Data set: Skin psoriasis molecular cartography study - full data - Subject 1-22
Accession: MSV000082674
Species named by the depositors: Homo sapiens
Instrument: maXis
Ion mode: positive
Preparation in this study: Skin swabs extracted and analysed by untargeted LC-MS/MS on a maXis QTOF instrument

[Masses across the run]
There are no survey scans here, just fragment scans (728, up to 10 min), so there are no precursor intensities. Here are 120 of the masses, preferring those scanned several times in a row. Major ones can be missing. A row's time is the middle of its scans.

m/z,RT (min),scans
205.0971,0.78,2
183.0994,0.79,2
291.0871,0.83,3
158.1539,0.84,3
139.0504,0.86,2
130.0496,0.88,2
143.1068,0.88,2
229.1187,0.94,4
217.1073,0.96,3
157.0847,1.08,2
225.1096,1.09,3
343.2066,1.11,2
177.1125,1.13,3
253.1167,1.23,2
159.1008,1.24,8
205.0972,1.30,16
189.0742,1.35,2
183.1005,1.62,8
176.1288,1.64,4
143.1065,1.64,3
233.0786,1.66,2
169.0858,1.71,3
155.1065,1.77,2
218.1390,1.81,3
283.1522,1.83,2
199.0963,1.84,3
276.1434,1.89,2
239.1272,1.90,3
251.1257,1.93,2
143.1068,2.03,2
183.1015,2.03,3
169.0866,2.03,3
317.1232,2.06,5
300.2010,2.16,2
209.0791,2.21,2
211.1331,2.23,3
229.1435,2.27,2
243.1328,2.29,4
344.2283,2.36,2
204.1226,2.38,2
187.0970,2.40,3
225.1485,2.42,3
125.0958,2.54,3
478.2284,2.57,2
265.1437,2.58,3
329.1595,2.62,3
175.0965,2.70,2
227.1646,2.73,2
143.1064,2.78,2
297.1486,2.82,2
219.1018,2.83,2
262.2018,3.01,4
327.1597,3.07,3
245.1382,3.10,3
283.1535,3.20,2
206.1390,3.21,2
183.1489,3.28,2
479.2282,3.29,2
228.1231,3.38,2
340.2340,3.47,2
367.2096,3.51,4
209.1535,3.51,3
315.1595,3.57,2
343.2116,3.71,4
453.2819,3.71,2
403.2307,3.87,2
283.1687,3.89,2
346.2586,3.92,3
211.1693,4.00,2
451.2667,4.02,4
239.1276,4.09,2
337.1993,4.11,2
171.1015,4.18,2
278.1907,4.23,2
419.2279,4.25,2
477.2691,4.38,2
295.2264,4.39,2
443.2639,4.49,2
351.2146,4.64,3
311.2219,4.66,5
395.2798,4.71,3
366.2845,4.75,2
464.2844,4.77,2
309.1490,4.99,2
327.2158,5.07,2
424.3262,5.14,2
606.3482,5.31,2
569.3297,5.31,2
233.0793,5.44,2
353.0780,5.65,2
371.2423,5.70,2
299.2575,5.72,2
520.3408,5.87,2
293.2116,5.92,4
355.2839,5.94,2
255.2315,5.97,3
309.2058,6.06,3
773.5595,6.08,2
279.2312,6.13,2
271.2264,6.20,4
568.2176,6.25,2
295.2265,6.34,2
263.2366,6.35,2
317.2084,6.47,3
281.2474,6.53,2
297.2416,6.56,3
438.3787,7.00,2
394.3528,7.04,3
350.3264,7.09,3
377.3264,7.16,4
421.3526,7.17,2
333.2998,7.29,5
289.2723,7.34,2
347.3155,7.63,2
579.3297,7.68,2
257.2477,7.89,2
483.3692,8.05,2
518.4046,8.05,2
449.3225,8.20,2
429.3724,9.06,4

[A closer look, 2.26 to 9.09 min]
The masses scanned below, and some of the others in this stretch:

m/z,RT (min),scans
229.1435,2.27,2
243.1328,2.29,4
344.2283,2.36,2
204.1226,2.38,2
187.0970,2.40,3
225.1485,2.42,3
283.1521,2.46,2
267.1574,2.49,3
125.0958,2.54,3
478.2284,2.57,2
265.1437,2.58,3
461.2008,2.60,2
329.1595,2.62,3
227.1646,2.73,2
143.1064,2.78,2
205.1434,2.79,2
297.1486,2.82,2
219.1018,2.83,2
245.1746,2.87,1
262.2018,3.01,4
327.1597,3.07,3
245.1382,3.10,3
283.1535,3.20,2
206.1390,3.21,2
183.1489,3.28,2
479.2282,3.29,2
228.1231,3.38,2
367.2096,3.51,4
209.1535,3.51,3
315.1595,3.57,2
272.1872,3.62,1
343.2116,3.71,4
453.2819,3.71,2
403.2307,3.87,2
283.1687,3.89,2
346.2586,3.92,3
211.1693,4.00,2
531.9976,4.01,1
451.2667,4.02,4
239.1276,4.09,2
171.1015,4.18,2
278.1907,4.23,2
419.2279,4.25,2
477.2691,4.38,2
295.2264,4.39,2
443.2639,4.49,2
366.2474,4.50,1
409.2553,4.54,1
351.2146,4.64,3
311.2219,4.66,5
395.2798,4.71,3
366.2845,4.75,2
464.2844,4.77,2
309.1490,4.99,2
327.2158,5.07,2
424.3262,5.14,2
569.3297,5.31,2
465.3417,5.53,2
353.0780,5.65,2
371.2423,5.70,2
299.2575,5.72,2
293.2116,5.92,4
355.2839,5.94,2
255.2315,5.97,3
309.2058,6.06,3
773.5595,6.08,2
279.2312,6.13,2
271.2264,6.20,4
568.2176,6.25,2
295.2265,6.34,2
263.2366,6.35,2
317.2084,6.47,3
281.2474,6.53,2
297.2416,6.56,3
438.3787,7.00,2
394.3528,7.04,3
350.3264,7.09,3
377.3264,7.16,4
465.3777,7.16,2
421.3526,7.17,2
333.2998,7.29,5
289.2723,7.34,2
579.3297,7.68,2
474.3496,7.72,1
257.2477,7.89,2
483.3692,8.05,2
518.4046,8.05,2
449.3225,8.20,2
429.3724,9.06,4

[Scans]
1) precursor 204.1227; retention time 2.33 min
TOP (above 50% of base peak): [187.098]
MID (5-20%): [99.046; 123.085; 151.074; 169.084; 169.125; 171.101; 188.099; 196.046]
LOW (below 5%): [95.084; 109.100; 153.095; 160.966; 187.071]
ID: C9H18NO4+; most likely C9H14O4 as [M+NH4]+. No structure assigned. This scan alone may not settle the call.
Peaks: 109.100 C8H13+ loss of CH5NO4; 151.074 C9H11O2+ loss of 2 H2O + NH3; 187.098 C9H15O4+ loss of NH3

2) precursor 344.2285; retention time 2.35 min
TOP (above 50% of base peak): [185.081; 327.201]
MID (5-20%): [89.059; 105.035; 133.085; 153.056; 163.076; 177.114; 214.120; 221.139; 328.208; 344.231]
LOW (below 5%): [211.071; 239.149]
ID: Likely heptaethylene glycol, OCCOCCOCCOCCOCCOCCOCCO (C14H30O8, [M+NH4]+). This scan alone may not settle the call.
Chance of each structure for C14H30O8 [M+NH4]+: heptaethylene glycol, OCCOCCOCCOCCOCCOCCOCCO 0.83; not listed 0.17
Peaks: 89.059 C4H9O2+; 105.035 C7H5O+; 133.085 C6H13O3+; 153.056 C8H9O3+; 163.076 C10H11O2+; 185.081 C9H13O4+; 327.201 C14H31O8+ loss of NH3; 344.231 C14H34NO8+ (precursor)

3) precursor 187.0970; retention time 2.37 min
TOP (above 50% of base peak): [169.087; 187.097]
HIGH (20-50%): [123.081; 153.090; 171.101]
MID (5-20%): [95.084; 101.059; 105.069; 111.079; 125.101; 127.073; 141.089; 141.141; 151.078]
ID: Appears at about the same time as scan 1, and together they fit one molecule, C9H14O4, as [M+NH4]+ there and [M+H]+ here. That would make the ion C9H15O4+.

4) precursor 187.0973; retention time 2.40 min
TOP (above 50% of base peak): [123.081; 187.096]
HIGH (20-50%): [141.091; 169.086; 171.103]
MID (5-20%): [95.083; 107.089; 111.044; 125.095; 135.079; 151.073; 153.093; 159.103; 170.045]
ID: Comes out with scan 1, and together they fit one molecule, C9H14O4, as [M+NH4]+ there and [M+H]+ here. The ion is then C9H15O4+.

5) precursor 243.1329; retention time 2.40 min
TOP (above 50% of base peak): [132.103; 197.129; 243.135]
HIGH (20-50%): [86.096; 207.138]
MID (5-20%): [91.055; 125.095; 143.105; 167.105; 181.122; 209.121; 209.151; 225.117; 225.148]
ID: Ion formula probably C11H19N2O4+. Likely class: Carboxylic acids and derivatives.
Chance of each structure for C11H18N2O4 [M+H]+: Pyroglutamylleucine, CC(C)CC(NC(=O)C1CCC(=O)N1)C(=O)O 0.31; not listed 0.69
Peaks: 86.096 C5H12N+; 91.055 C7H7+; 125.095 C8H13O+; 132.103 C6H14NO2+; 143.105 C8H15O2+; 167.105 C10H15O2+ loss of CH4N2O2; 197.129 C10H17N2O2+ loss of CH2O2; 243.135 C11H19N2O4+ (precursor)

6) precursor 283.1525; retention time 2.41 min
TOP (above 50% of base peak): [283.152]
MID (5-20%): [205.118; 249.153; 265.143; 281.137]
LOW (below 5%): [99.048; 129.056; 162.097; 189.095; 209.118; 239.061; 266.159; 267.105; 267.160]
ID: Ion formula probably C15H23O5+. This scan alone may not settle the call.

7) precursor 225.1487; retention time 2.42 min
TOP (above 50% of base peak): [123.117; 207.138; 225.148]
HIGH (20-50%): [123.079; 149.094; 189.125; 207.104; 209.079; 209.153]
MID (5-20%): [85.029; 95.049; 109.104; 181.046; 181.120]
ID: Composition C13H21O3+; not identified further.

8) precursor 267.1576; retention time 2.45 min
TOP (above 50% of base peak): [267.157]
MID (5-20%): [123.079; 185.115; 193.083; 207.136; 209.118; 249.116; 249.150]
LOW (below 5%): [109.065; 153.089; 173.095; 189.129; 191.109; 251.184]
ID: C15H23O4+; most likely C15H22O4 as [M+H]+. No structure assigned.

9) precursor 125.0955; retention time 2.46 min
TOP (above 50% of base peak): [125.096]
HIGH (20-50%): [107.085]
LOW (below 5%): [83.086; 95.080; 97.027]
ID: C8H13O+; most likely C8H12O as [M+H]+. No structure assigned.
Chance of each structure for C8H12O [M+H]+: 1-cyclohex-3-en-1-ylethanone, CC(=O)C1CC=CCC1 0.14; not listed 0.86
Peaks: 83.086 C6H11+ loss of C2H2O; 107.085 C8H11+ loss of H2O; 125.096 C8H13O+ (precursor)

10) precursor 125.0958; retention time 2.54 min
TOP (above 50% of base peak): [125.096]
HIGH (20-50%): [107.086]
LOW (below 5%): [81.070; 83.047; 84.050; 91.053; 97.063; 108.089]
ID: C8H13O+; most likely C8H12O as [M+H]+. No structure assigned.
Chance of each structure for C8H12O [M+H]+: 3,6-dimethylcyclohex-3-en-1-one, CC1=CCC(C)C(=O)C1 0.08; 6-Methyl-3,5-heptadien-2-one, CC(=O)C=CC=C(C)C 0.08; 4,6-dimethylcyclohex-3-en-1-one, CC1=CCC(=O)C(C)C1 0.05; 3,5,5-trimethyl-2-cyclopenten-1-one, CC1=CC(=O)C(C)(C)C1 0.03; not listed 0.76
Peaks: 81.070 C6H9+ loss of C2H4O; 91.053 C7H7+; 107.086 C8H11+ loss of H2O; 125.096 C8H13O+ (precursor)

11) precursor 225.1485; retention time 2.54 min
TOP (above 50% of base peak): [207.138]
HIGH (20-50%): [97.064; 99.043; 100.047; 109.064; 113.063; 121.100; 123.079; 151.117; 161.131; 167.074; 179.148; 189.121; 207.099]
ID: Composition C13H21O3+; not identified further.

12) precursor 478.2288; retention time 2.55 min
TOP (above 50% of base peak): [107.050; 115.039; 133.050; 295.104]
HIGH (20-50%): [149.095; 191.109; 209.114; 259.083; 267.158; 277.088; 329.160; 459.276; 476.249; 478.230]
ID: Tentatively CC(CCc1ccc(O)cc1)OC1OC(COC2OCC(O)(CO)C2O)C(O)C(O)C1O or a related isomer (C21H32O11, [M+NH4]+).
Chance of each structure for C21H32O11 [M+NH4]+: CC(CCc1ccc(O)cc1)OC1OC(COC2OCC(O)(CO)C2O)C(O)C(O)C1O 0.24; not listed 0.76
Peaks: 107.050 C7H7O+; 115.039 C5H7O3+; 133.050 C5H9O4+; 149.095 C10H13O+; 259.083 C11H15O7+; 267.158 C15H23O4+; 295.104 C11H19O9+; 329.160 C16H25O7+; 478.230 C21H36NO11+ (precursor)

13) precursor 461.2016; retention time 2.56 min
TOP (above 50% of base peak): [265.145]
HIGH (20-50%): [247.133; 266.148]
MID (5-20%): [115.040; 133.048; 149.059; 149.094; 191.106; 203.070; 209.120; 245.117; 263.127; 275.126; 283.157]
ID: Comes out with scan 12, and together they fit one molecule, C21H32O11, as [M+NH4]+ there and [M+H]+ here. Tentatively CC(CCc1ccc(O)cc1)OC1OC(COC2OCC(O)(CO)C2O)C(O)C(O)C1O or a related isomer (C21H32O11, [M+H]+).
Peaks: 115.040 C5H7O3+; 149.059 C9H9O2+; 191.106 C12H15O2+; 203.070 C12H11O3+; 245.117 C15H17O3+; 247.133 C15H19O3+; 263.127 C15H19O4+; 265.145 C15H21O4+

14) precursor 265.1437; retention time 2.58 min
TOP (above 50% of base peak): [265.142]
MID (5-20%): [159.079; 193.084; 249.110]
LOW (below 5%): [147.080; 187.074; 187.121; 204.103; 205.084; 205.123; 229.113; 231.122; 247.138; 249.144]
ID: Composition C15H21O4+; not identified further.

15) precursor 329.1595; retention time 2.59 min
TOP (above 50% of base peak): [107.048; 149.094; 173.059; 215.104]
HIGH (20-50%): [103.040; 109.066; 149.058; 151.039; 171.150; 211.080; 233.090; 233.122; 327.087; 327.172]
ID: Composition C16H25O7+; not identified further. This scan alone may not settle the call.

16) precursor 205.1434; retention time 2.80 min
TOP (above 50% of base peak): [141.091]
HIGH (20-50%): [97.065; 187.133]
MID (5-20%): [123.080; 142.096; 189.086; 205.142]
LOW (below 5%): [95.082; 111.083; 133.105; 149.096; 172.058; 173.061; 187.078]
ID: C10H21O4+; most likely C10H20O4 as [M+H]+. No structure assigned.
Peaks: 97.065 C6H9O+; 123.080 C8H11O+; 141.091 C8H13O2+; 187.133 C10H19O3+ loss of H2O; 205.142 C10H21O4+ (precursor)

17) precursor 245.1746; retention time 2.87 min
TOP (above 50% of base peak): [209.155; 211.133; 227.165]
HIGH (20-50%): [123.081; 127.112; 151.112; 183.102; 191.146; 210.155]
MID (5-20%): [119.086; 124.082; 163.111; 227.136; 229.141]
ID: C13H25O4+; most likely C13H24O4 as [M+H]+. No structure assigned.
Chance of each structure for C13H24O4 [M+H]+: Brassylic acid, O=C(O)CCCCCCCCCCCC(=O)O 0.46; 7-Megastigmene-3,5,6,9-tetraol, CC(O)C=CC1(O)C(C)(C)CC(O)CC1(C)O 0.04; not listed 0.50
Peaks: 119.086 C9H11+; 123.081 C8H11O+; 127.112 C8H15O+; 151.112 C10H15O+; 163.111 C11H15O+; 183.102 C10H15O3+; 209.155 C13H21O2+ loss of 2 H2O; 211.133 C12H19O3+; 227.165 C13H23O3+ loss of H2O

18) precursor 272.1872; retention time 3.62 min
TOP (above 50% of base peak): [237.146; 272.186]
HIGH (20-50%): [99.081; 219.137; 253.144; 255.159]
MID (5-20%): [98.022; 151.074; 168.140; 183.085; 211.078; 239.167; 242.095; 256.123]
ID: Ion formula probably C14H26NO4+. This scan alone may not settle the call.

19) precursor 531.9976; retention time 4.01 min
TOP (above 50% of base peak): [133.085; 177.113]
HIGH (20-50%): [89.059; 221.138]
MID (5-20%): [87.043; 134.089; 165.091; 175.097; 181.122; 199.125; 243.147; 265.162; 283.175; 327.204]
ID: Low-mass fragments fit 89.059 C4H9O2+, 87.043 C4H7O2+. No confident formula. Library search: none.

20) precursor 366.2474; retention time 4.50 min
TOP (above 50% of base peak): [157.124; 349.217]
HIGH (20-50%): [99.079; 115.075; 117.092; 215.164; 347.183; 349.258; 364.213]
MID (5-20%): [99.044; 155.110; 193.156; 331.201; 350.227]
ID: Composition C17H36NO7+; not identified further. This scan alone may not settle the call.

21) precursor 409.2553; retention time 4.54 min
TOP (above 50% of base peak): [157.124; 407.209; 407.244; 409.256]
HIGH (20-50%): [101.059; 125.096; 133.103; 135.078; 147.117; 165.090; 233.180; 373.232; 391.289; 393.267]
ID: Ion formula probably C21H38NaO6+. This spectrum alone may not be enough to confirm it.

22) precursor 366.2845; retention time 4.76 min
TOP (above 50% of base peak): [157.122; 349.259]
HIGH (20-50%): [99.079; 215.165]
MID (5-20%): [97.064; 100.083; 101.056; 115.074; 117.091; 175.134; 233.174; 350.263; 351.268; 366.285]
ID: Ion formula probably C18H40NO6+. This spectrum alone may not be enough to confirm it.
Chance of each structure for C18H36O6 [M+NH4]+: 1,5,9,13,17,21-hexaoxacyclotetracosane, C1COCCCOCCCOCCCOCCCOCCCOC1 0.08; C=CCOCC(C)OCC(C)OCC(C)OCC(C)OCC(C)O 0.03; not listed 0.89
Peaks: 97.064 C6H9O+; 117.091 C6H13O2+; 157.122 C9H17O2+; 175.134 C12H17N+•; 233.174 C12H25O4+; 349.259 C18H37O6+ loss of NH3; 366.285 C18H40NO6+ (precursor)

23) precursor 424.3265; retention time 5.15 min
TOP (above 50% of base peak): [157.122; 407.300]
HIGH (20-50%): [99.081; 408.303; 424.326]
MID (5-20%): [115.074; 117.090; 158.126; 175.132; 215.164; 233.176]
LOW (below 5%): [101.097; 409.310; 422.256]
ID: C21H46NO7+; most likely C21H42O7 as [M+NH4]+. No structure assigned.
Chance of each structure for C21H42O7 [M+NH4]+: C=CCOCC(C)OCC(C)OCC(C)OCC(C)OCC(C)OCC(C)O 0.48; 1,5,9,13,17,21,25-heptaoxacyclooctacosane, C1COCCCOCCCOCCCOCCCOCCCOCCCOC1 0.03; not listed 0.49
Peaks: 99.081 C6H11O+; 115.074 C6H11O2+; 117.090 C6H13O2+; 157.122 C9H17O2+; 175.132 C9H19O3+; 215.164 C12H23O3+; 233.176 C12H25O4+; 407.300 C21H43O7+ loss of NH3; 424.326 C21H46NO7+ (precursor)

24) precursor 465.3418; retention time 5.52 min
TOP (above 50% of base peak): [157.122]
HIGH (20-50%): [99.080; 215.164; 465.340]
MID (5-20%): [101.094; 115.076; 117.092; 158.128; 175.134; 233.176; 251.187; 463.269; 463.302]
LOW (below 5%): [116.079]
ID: Composition C24H49O8+; not identified further.
Peaks: 99.080 C6H11O+; 115.076 C6H11O2+; 117.092 C6H13O2+; 157.122 C9H17O2+; 175.134 C9H19O3+; 215.164 C12H23O3+; 233.176 C12H25O4+; 465.340 C24H49O8+ (precursor)

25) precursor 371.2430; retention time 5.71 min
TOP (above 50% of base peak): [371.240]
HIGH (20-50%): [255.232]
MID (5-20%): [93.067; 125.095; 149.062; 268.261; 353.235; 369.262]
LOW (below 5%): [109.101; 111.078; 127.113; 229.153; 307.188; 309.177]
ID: Composition C20H35O6+; not identified further. This ion alone may not settle the call.
Peaks: 109.101 C8H13+; 125.095 C8H13O+; 255.232 C16H31O2+; 307.188 C18H27O4+; 353.235 C20H33O5+ loss of H2O; 371.240 C20H35O6+ (precursor)

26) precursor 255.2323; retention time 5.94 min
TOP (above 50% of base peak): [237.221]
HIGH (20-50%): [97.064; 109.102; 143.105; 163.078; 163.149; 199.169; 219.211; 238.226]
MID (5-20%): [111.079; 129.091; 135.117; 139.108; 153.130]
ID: Composition C16H31O2+; not identified further.
Chance of each structure for C16H30O2 [M+H]+: 5-Dodecyldihydro-2(3H)-furanone, CCCCCCCCCCCCC1CCC(=O)O1 0.06; not listed 0.94
Peaks: 97.064 C6H9O+; 109.102 C8H13+; 111.079 C7H11O+; 129.091 C7H13O2+; 135.117 C10H15+; 143.105 C8H15O2+; 199.169 C12H23O2+ loss of C4H8; 219.211 C16H27+ loss of 2 H2O; 237.221 C16H29O+ loss of H2O

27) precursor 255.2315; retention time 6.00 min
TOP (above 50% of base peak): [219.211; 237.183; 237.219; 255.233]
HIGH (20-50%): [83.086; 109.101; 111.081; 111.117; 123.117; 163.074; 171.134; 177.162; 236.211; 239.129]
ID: Composition C16H31O2+; not identified further.
Chance of each structure for C16H30O2 [M+H]+: 5-hexadecanolide, CCCCCCCCCCCC1CCCC(=O)O1 0.12; 7-decyloxepan-2-one, CCCCCCCCCCC1CCCCC(=O)O1 0.08; not listed 0.80
Peaks: 83.086 C6H11+; 109.101 C8H13+; 111.081 C7H11O+; 111.117 C8H15+; 123.117 C9H15+; 177.162 C13H21+; 219.211 C16H27+ loss of 2 H2O; 237.219 C16H29O+ loss of H2O; 255.233 C16H31O2+ (precursor)

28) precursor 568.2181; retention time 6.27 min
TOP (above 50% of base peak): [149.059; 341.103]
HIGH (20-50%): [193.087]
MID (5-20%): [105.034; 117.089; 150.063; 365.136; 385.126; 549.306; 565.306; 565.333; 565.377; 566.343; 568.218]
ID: C30H34NO10+; most likely C30H30O10 as [M+NH4]+. No structure assigned.
Chance of each structure for C30H30O10 [M+NH4]+: O=C(OCCOCCOC(=O)c1ccccc1C(=O)OCCOCCOC(=O)c1ccccc1)c1ccccc1 (in silico) 0.15; O=C(OCCOCCOC(=O)c1ccc(C(=O)OCCOCCOC(=O)c2ccccc2)cc1)c1ccccc1 (in silico) 0.06; not listed 0.79
Peaks: 105.034 C7H5O+; 149.059 C9H9O2+; 193.087 C11H13O3+; 341.103 C19H17O6+; 365.136 C22H21O5+; 385.126 C21H21O7+; 568.218 C30H34NO10+ (precursor)

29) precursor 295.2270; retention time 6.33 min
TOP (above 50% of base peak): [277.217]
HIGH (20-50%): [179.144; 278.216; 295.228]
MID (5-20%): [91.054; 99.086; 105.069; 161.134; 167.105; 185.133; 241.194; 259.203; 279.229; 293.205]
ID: Composition C18H31O3+; not identified further.
Peaks: 91.054 C7H7+; 105.069 C8H9+; 161.134 C12H17+; 179.144 C12H19O+; 241.194 C18H25+ loss of 3 H2O; 277.217 C18H29O2+ loss of H2O; 295.228 C18H31O3+ (precursor)

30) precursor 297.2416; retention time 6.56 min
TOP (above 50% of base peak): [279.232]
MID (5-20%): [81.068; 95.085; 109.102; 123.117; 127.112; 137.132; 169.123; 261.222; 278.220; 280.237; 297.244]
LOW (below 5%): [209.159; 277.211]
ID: Composition C18H33O3+; not identified further.
Peaks: 95.085 C7H11+; 109.102 C8H13+; 123.117 C9H15+; 127.112 C8H15O+; 137.132 C10H17+; 169.123 C10H17O2+; 261.222 C18H29O+ loss of 2 H2O; 279.232 C18H31O2+ loss of H2O; 297.244 C18H33O3+ (precursor)

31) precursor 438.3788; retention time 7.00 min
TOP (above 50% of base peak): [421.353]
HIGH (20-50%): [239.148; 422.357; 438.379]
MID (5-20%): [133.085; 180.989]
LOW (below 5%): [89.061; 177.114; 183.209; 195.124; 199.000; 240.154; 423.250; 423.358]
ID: C23H52NO6+; most likely C23H48O6 as [M+NH4]+. No structure assigned.
Chance of each structure for C23H48O6 [M+NH4]+: 2-[2-[2-[2-(2-tridecoxyethoxy)ethoxy]ethoxy]ethoxy]ethanol, CCCCCCCCCCCCCOCCOCCOCCOCCOCCO 0.37; CCCCCCCCCCC(C)COCCOCCOCCOCCOCCO (in silico) 0.03; not listed 0.60
Peaks: 239.148 C10H23O6+; 421.353 C23H49O6+ loss of NH3; 438.379 C23H52NO6+ (precursor)

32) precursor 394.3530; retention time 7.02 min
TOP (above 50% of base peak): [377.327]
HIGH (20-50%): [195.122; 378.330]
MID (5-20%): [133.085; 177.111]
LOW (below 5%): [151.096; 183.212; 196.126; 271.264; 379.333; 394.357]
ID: C21H48NO5+; most likely C21H44O5 as [M+NH4]+. No structure assigned.
Chance of each structure for C21H44O5 [M+NH4]+: 2-[2-[2-(2-tridecoxyethoxy)ethoxy]ethoxy]ethanol, CCCCCCCCCCCCCOCCOCCOCCOCCO 0.24; 2-[2-[2-[2-(11-methyldodecoxy)ethoxy]ethoxy]ethoxy]ethanol, CC(C)CCCCCCCCCCOCCOCCOCCOCCO 0.10; CCCCCCCCCC(C)CCOCCOCCOCCOCCO (in silico) 0.03; not listed 0.63
Peaks: 195.122 C8H19O5+; 377.327 C21H45O5+ loss of NH3

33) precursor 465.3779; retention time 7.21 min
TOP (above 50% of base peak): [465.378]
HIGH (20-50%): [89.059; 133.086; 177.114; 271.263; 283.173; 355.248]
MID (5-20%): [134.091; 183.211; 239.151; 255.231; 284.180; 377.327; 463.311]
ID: C25H53O7+; most likely C25H52O7 as [M+H]+. No structure assigned.
Chance of each structure for C25H52O7 [M+H]+: CCCCCCCCCCCCCOCCOCCOCCOCCOCCOCCO 0.26; CC(C)CCCCCCCCCCOCCOCCOCCOCCOCCOCCO 0.04; not listed 0.70
Peaks: 183.211 C13H27+; 255.231 C16H31O2+; 271.263 C17H35O2+; 283.173 C12H27O7+; 377.327 C21H45O5+ loss of C4H8O2; 465.378 C25H53O7+ (precursor)

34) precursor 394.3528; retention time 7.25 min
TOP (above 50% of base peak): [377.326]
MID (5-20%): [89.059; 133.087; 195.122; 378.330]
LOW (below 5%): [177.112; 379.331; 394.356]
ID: C21H48NO5+; most likely C21H44O5 as [M+NH4]+. No structure assigned.
Chance of each structure for C21H44O5 [M+NH4]+: 2-[2-[2-(2-tridecoxyethoxy)ethoxy]ethoxy]ethanol, CCCCCCCCCCCCCOCCOCCOCCOCCO 0.25; 2-[2-[2-[2-(11-methyldodecoxy)ethoxy]ethoxy]ethoxy]ethanol, CC(C)CCCCCCCCCCOCCOCCOCCOCCO 0.03; not listed 0.72
Peaks: 195.122 C8H19O5+; 377.326 C21H45O5+ loss of NH3; 394.356 C21H48NO5+ (precursor)

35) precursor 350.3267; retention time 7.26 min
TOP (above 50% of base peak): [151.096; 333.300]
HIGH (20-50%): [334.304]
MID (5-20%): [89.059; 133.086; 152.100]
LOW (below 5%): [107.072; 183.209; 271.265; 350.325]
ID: C19H44NO4+; most likely C19H40O4 as [M+NH4]+. No structure assigned. Likely class: Organooxygen compounds.
Chance of each structure for C19H40O4 [M+NH4]+: 2-[2-(2-tridecoxyethoxy)ethoxy]ethanol, CCCCCCCCCCCCCOCCOCCOCCO 0.50; 2-[2-[2-(11-methyldodecoxy)ethoxy]ethoxy]ethanol, CC(C)CCCCCCCCCCOCCOCCOCCO 0.08; not listed 0.42
Peaks: 151.096 C6H15O4+; 333.300 C19H41O4+ loss of NH3; 350.325 C19H44NO4+ (precursor)

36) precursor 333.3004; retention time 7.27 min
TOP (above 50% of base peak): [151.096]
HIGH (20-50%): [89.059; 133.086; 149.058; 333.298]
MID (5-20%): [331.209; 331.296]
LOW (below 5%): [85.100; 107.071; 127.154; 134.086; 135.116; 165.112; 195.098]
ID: Composition C19H41O4+; not identified further.
Peaks: 151.096 C6H15O4+; 333.298 C19H41O4+ (precursor)

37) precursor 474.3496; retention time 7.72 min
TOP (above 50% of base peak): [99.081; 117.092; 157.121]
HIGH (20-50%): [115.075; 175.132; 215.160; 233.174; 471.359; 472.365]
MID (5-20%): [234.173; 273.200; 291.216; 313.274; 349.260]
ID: Low-mass fragments fit 117.092 C6H13O2+. No confident formula. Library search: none.

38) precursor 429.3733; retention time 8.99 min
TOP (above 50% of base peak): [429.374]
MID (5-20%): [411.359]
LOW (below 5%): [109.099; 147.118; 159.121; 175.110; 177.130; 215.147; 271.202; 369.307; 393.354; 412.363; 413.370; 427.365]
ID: Composition C29H49O2+; not identified further.
Peaks: 147.118 C11H15+; 175.110 C12H15O+; 393.354 C29H45+ loss of 2 H2O; 411.359 C29H47O+ loss of H2O; 429.374 C29H49O2+ (precursor)

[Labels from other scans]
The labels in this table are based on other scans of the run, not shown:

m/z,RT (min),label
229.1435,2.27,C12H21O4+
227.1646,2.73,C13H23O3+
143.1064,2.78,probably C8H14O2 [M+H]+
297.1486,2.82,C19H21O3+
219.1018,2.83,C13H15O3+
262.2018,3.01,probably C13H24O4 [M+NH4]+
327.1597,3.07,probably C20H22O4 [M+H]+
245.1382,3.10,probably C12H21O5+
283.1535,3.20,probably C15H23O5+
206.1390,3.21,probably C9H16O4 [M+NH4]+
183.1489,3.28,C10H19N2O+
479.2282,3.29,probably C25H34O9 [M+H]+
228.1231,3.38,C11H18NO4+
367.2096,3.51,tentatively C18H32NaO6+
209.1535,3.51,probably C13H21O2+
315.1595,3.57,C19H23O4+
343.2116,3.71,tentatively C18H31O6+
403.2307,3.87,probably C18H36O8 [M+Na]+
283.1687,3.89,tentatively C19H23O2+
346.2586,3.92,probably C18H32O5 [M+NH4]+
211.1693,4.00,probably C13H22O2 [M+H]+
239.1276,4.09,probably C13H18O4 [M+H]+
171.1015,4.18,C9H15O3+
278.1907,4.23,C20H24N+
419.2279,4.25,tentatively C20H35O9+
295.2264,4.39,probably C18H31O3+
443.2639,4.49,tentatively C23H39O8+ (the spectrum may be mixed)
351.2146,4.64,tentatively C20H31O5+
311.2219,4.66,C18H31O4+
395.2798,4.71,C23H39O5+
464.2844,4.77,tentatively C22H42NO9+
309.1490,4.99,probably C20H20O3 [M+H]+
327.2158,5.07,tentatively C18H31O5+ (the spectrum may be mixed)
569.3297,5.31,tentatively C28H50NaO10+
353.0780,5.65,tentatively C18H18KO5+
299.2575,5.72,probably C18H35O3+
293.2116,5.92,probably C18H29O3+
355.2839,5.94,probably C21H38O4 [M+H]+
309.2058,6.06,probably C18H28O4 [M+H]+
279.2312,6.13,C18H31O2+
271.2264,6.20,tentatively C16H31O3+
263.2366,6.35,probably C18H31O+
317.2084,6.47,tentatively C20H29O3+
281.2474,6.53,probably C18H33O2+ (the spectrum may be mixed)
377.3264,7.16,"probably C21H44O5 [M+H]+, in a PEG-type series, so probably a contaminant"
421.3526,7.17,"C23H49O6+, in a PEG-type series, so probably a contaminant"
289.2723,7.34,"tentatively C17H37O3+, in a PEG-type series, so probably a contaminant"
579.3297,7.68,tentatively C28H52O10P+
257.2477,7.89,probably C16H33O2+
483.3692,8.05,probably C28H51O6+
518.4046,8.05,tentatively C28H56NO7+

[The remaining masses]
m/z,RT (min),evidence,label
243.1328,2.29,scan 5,tentatively C11H19N2O4+
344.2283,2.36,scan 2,"likely heptaethylene glycol, C14H30O8 [M+NH4]+, usually a lab contaminant"
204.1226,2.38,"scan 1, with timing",probably [M+NH4]+ of the molecule that gives 187.0970 (C9H14O4)
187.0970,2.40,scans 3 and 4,probably C9H14O4 [M+H]+
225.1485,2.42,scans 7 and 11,probably C13H21O3+
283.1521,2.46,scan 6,tentatively C15H23O5+
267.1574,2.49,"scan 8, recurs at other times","probably C15H22O4 [M+H]+ (perhaps background, or a peak's tail)"
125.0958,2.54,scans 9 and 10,probably C8H12O [M+H]+
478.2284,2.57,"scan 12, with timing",probably [M+NH4]+ of the molecule that gives 461.2008 (C21H32O11)
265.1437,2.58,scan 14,probably C15H21O4+
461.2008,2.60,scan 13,"tentatively CC(CCc1ccc(O)cc1)OC1OC(COC2OCC(O)(CO)C2O)C(O)C(O)C1O or an isomer, C21H32O11 [M+H]+"
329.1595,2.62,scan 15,probably C16H25O7+
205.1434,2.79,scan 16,probably C10H20O4 [M+H]+
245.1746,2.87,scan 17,probably C13H24O4 [M+H]+
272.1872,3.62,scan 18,tentatively C14H26NO4+
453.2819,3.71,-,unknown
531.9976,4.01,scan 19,unknown
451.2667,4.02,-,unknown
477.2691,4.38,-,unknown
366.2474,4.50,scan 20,probably C17H36NO7+
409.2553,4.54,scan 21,tentatively C21H38NaO6+
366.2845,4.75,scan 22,tentatively C18H40NO6+
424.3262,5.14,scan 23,probably C21H42O7 [M+NH4]+
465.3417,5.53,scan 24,C24H49O8+
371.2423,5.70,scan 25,probably C20H35O6+
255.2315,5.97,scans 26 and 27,C16H31O2+
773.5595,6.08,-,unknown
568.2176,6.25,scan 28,probably C30H30O10 [M+NH4]+
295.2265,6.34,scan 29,C18H31O3+
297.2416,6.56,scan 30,C18H33O3+
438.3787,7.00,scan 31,"probably C23H48O6 [M+NH4]+, in a PEG-type series, so probably a contaminant"
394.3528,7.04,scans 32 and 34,"probably C21H44O5 [M+NH4]+, in a PEG-type series, so probably a contaminant"
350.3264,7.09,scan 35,"probably C19H40O4 [M+NH4]+, in a PEG-type series, so probably a contaminant"
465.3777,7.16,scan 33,"probably C25H52O7 [M+H]+, in a PEG-type series, so probably a contaminant"
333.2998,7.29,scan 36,"C19H41O4+, in a PEG-type series, so probably a contaminant"
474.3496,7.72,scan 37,unknown
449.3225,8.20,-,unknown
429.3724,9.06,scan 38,C29H49O2+

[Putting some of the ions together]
- At 2.40 min, 2 masses probably come from one molecule, C9H14O4: 187.0970 [M+H]+ and 204.1226 [M+NH4]+.
- At 2.60 min, 2 masses probably come from one molecule, tentatively CC(CCc1ccc(O)cc1)OC1OC(COC2OCC(O)(CO)C2O)C(O)C(O)C1O or an isomer (C21H32O11): 461.2008 [M+H]+ and 478.2284 [M+NH4]+.